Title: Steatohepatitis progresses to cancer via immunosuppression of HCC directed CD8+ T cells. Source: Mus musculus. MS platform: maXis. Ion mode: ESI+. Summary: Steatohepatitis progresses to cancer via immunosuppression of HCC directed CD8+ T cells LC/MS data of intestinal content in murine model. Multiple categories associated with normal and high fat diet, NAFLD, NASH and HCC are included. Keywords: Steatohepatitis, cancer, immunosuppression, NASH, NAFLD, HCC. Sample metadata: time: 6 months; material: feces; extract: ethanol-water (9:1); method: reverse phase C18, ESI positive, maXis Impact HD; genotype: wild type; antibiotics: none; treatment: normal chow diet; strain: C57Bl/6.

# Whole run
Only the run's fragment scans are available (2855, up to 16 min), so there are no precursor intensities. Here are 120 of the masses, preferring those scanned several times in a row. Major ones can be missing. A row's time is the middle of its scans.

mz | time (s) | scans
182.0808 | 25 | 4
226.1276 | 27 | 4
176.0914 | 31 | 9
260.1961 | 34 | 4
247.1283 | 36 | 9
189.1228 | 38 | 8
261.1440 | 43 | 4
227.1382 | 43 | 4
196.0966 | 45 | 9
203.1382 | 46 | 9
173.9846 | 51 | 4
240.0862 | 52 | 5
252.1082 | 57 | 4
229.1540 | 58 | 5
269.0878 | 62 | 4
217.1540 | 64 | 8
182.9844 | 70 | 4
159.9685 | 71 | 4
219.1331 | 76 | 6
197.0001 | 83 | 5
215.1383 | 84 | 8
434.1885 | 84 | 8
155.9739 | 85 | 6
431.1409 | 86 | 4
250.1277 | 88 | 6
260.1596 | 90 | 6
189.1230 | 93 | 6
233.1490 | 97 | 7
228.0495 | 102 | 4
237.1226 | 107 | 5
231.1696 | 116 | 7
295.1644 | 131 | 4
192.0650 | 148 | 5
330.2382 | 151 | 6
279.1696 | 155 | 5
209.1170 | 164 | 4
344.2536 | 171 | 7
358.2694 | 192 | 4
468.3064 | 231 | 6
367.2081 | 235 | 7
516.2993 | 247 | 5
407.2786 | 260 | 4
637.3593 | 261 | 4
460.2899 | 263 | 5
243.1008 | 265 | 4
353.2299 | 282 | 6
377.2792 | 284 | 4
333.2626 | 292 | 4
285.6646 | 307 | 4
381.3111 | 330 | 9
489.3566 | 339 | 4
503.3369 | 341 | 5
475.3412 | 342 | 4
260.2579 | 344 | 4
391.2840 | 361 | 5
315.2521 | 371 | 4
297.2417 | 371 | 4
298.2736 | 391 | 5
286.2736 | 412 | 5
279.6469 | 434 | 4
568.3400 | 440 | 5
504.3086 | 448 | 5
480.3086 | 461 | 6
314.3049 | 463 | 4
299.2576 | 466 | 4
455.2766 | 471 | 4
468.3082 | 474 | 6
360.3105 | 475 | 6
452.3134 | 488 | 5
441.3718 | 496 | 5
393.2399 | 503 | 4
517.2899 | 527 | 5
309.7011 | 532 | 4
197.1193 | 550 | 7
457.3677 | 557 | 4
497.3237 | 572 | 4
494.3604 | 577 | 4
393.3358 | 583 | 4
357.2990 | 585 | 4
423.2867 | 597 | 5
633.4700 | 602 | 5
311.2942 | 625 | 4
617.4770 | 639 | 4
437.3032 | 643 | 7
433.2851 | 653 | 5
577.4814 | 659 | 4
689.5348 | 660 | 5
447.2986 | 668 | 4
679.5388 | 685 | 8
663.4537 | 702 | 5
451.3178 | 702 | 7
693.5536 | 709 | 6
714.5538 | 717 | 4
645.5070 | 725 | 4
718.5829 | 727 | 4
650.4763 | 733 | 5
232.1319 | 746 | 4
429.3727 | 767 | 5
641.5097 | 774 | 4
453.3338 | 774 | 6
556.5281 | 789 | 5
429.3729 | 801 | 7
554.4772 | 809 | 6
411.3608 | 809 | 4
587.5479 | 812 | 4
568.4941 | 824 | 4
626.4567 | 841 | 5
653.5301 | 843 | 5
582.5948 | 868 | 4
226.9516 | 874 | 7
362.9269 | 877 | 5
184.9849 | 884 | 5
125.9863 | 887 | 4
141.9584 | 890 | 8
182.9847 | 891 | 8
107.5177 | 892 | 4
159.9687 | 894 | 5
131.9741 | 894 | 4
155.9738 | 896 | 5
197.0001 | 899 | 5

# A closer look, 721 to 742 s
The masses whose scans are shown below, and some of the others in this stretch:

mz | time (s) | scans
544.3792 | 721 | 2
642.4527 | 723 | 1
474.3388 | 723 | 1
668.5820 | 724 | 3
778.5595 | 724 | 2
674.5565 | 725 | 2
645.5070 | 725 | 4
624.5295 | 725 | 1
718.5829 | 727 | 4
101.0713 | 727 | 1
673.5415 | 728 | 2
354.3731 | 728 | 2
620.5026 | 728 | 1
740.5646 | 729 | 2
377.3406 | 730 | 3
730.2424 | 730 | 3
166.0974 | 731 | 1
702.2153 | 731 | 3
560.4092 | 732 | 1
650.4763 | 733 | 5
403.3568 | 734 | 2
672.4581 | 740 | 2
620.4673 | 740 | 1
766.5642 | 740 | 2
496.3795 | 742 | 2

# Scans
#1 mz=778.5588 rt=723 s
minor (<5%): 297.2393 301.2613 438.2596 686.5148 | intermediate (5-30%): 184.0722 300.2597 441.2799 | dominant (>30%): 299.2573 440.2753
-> Best ion formula, uncertain: C41H81NO10P+. Estimated probability 0.78.
Peak formulas, by exact mass:
- 184.0722 C5H15NO4P+
- 299.2573 C18H35O3+
- 440.2753 C20H43NO7P+
- 686.5148 C38H73NO7P+

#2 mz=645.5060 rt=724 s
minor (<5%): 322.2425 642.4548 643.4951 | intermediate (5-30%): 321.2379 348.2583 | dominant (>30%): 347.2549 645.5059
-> Best ion formula, uncertain: C38H70NaO6+. Estimated probability 0.76.
Peak formulas, by exact mass:
- 321.2379 C18H34NaO3+
- 347.2549 C20H36NaO3+
- 645.5059 C38H70NaO6+ (precursor)
Possible structures for C38H70O6 [M+Na]+ (probability):
- CCCCCCCCC1OC1CCCCCCCC(=O)OCCOC(=O)CCCCCCCC1OC1CCCCCCCC, p=16%
- CCCCCCC(O)CC=CCCCCCCCC(=O)OCCOC(=O)CCCCCCCC=CCC(O)CCCCCC, p=14%
- something else, p=70%

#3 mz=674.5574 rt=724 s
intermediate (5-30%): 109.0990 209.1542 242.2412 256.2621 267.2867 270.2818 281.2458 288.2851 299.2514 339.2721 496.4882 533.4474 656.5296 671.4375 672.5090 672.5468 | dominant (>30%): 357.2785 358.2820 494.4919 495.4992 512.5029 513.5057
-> Best ion formula, uncertain: C38H76NO8+. Estimated probability 0.61. Likely class: Sphingolipids.
Peak formulas, by exact mass:
- 209.1542 C13H21O2+
- 256.2621 C16H34NO+
- 281.2458 C18H33O2+
- 357.2785 C24H37O2+
- 494.4919 C32H64NO2+
- 496.4882 C35H62N+
- 512.5029 C32H66NO3+
- 513.5057 C36H65O+

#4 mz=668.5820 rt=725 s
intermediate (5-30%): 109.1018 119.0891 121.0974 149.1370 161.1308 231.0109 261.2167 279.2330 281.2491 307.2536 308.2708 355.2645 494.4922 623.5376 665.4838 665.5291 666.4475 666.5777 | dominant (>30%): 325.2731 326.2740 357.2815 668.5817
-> Best ion formula, uncertain: C40H78NO6+.

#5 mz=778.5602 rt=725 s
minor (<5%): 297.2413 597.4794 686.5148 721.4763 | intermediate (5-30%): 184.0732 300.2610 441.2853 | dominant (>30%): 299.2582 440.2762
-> Best ion formula, uncertain: C41H81NO10P+. Estimated probability 0.78.
Peak formulas, by exact mass:
- 184.0732 C5H15NO4P+
- 299.2582 C18H35O3+
- 440.2762 C20H43NO7P+
- 441.2853 C24H41O7+
- 686.5148 C38H73NO7P+

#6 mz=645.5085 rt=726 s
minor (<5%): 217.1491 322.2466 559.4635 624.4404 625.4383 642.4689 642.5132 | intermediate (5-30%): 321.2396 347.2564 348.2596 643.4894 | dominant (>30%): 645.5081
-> Best ion formula, uncertain: C40H69O6+. A better scan would help confirm this. Estimated probability 0.78.
Peak formulas, by exact mass:
- 347.2564 C22H35O3+
- 645.5081 C40H69O6+ (precursor)

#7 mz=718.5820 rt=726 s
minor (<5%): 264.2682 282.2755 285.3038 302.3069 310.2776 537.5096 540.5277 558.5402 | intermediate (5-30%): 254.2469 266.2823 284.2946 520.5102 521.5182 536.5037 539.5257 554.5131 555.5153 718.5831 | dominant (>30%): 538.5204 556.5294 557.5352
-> Tentatively the lipid HexCer 34:0;O3 (C40H79NO9, [M+H]+). Estimated probability 0.56.
Peak formulas, by exact mass:
- 254.2469 C16H32NO+
- 284.2946 C18H38NO+
- 520.5102 C34H66NO2+
- 536.5037 C34H66NO3+
- 538.5204 C34H68NO3+
- 554.5131 C34H68NO4+
- 556.5294 C34H70NO4+
- 718.5831 C40H80NO9+ (precursor)

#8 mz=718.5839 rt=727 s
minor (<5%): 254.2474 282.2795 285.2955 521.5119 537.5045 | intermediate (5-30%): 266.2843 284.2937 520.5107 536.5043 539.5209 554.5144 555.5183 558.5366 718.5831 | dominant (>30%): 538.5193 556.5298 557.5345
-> Tentatively the lipid HexCer 34:0;O3 (C40H79NO9, [M+H]+). Estimated probability 0.56.
Peak formulas, by exact mass:
- 254.2474 C16H32NO+
- 266.2843 C18H36N+
- 284.2937 C18H38NO+
- 520.5107 C34H66NO2+
- 536.5043 C34H66NO3+
- 537.5045 C38H65O+
- 538.5193 C34H68NO3+
- 554.5144 C34H68NO4+
- 556.5298 C34H70NO4+

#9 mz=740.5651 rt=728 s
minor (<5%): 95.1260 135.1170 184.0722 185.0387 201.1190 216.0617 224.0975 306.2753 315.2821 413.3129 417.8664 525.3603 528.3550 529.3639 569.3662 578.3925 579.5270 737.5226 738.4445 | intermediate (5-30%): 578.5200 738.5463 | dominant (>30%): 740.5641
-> Elutes with scan 7, and the two masses fit one molecule, C40H79NO9, as [M+H]+ there and [M+Na]+ here. The ion is then C40H79NNaO9+.

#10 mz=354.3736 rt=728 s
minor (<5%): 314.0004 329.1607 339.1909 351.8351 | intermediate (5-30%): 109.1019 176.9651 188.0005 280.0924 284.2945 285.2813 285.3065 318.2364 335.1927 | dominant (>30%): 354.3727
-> Best ion formula, uncertain: C23H48NO+. A better scan would help confirm this.

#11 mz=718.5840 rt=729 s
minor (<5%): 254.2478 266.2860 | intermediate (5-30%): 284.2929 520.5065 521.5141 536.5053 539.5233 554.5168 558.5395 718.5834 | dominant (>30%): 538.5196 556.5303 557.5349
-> Tentatively the lipid HexCer 34:0;O3 (C40H79NO9, [M+H]+). Estimated probability 0.56.
Peak formulas, by exact mass:
- 284.2929 C18H38NO+
- 520.5065 C34H66NO2+
- 536.5053 C34H66NO3+
- 538.5196 C34H68NO3+
- 554.5168 C34H68NO4+
- 556.5303 C34H70NO4+
- 718.5834 C40H80NO9+ (precursor)

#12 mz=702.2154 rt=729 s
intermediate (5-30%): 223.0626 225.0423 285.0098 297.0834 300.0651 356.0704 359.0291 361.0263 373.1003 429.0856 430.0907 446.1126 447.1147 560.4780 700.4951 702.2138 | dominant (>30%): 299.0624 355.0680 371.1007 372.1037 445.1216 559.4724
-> Reads as siloxane background ion. Estimated probability 0.95.

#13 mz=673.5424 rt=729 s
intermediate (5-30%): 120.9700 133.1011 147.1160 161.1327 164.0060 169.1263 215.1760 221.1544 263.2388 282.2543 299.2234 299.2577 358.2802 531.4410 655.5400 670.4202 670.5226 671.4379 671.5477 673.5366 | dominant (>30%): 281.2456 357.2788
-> Best ion formula, uncertain: C42H73O6+. A better scan would help confirm this. Estimated probability 0.71.
Peak formulas, by exact mass:
- 133.1011 C10H13+
- 147.1160 C11H15+
- 161.1327 C12H17+
- 221.1544 C14H21O2+
- 281.2456 C18H33O2+
- 299.2577 C18H35O3+
- 357.2788 C24H37O2+
- 531.4410 C34H59O4+
- 673.5366 C42H73O6+ (precursor)

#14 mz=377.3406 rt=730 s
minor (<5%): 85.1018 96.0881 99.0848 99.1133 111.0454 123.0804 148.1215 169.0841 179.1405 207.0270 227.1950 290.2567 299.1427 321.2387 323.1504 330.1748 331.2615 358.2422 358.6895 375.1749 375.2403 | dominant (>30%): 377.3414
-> Best ion formula, uncertain: C25H45O2+. A better scan would help confirm this.

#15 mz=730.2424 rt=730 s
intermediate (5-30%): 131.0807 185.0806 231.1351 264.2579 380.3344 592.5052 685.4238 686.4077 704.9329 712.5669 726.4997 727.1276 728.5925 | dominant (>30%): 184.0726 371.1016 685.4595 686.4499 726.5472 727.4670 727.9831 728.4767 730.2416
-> By mass alone: 131.0807 C5H11N2O2+.

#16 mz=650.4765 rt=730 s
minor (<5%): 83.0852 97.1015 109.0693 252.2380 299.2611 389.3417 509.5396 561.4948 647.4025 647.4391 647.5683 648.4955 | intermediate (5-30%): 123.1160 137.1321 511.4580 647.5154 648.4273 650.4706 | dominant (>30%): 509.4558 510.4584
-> Level 3: PE 29:0 | C34H68NO8P | [M+H]+.
Peak formulas, by exact mass:
- 123.1160 C9H15+
- 137.1321 C10H17+
- 509.4558 C32H61O4+
- 650.4706 C34H69NO8P+ (precursor)

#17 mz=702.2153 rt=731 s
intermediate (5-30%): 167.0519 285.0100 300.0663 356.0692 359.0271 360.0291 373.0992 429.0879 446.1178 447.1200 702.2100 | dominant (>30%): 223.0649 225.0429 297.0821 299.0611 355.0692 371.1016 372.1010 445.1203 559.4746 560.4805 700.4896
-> Reads as siloxane background ion. A better scan would help confirm this. Estimated probability 0.91.

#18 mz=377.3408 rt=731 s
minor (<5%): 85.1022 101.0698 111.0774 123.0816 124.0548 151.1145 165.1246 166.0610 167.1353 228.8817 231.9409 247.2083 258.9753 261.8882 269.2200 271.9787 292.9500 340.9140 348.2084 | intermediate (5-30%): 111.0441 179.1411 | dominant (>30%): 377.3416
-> Best ion formula, uncertain: C25H45O2+. A better scan would help confirm this.

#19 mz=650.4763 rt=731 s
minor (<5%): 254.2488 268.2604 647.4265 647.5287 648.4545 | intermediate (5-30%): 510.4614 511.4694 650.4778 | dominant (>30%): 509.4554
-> Lipid: PE 29:0 (C34H68NO8P, [M+H]+).
Peak formulas, by exact mass:
- 509.4554 C32H61O4+
- 511.4694 C32H63O4+
- 650.4778 C34H69NO8P+ (precursor)

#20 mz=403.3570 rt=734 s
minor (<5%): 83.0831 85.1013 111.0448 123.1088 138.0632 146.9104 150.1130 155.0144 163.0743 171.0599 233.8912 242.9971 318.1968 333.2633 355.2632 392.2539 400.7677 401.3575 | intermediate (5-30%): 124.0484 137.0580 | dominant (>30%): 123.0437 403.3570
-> Best ion formula, uncertain: C27H47O2+. Estimated probability 0.57.
Peak formulas, by exact mass:
- 111.0448 C6H7O2+
- 123.0437 C7H7O2+
- 403.3570 C27H47O2+ (precursor)

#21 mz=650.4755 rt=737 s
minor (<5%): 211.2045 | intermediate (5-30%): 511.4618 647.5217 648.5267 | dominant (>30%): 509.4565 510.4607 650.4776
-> PE 29:0, C34H68NO8P, [M+H]+; phosphatidylethanolamine by its class-specific fragments. Only the total of carbons and double bonds is known.
Peak formulas, by exact mass:
- 509.4565 C32H61O4+
- 650.4776 C34H69NO8P+ (precursor)

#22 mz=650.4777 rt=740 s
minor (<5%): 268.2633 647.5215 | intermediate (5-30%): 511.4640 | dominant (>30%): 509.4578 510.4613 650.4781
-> Composition C34H69NO8P+; not identified further. Estimated probability 1.00. Likely class: Glycerophospholipids.
Peak formulas, by exact mass:
- 509.4578 C32H61O4+
- 650.4781 C34H69NO8P+ (precursor)

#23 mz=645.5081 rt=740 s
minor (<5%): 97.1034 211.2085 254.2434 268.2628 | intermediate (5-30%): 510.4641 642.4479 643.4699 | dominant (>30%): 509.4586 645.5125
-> Best ion formula, uncertain: C40H69O6+. A better scan would help confirm this. Estimated probability 0.76.
Peak formulas, by exact mass:
- 509.4586 C32H61O4+
- 645.5125 C40H69O6+ (precursor)

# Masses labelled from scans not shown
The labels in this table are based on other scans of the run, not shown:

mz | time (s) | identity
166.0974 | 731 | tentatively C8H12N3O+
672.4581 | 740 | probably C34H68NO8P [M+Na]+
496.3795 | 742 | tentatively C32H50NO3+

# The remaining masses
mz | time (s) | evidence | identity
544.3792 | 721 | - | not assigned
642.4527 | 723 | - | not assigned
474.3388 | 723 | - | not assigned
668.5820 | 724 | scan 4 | tentatively C40H78NO6+
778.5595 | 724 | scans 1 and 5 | tentatively C41H81NO10P+
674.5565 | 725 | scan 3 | tentatively C38H76NO8+
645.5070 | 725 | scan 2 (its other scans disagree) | tentatively C38H70NaO6+
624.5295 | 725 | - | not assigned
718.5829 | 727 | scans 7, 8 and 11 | tentatively HexCer 34:0;O3, C40H79NO9 [M+H]+
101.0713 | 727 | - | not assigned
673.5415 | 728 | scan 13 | tentatively C42H73O6+
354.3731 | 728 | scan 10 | tentatively C23H48NO+
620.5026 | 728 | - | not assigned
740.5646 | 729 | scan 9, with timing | probably [M+Na]+ of the molecule that gives 718.5829 (tentatively HexCer 34:0;O3)
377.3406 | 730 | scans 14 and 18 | tentatively C25H45O2+
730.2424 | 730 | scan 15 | not assigned
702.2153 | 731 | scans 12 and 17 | probably a siloxane background ion
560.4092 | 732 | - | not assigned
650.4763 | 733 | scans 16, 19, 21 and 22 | PE 29:0, C34H68NO8P [M+H]+
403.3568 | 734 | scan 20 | tentatively C27H47O2+
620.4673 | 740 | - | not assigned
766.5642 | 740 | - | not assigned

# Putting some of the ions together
- At 727 s, 2 masses probably come from one molecule, tentatively HexCer 34:0;O3 (C40H79NO9): 718.5829 [M+H]+ and 740.5646 [M+Na]+.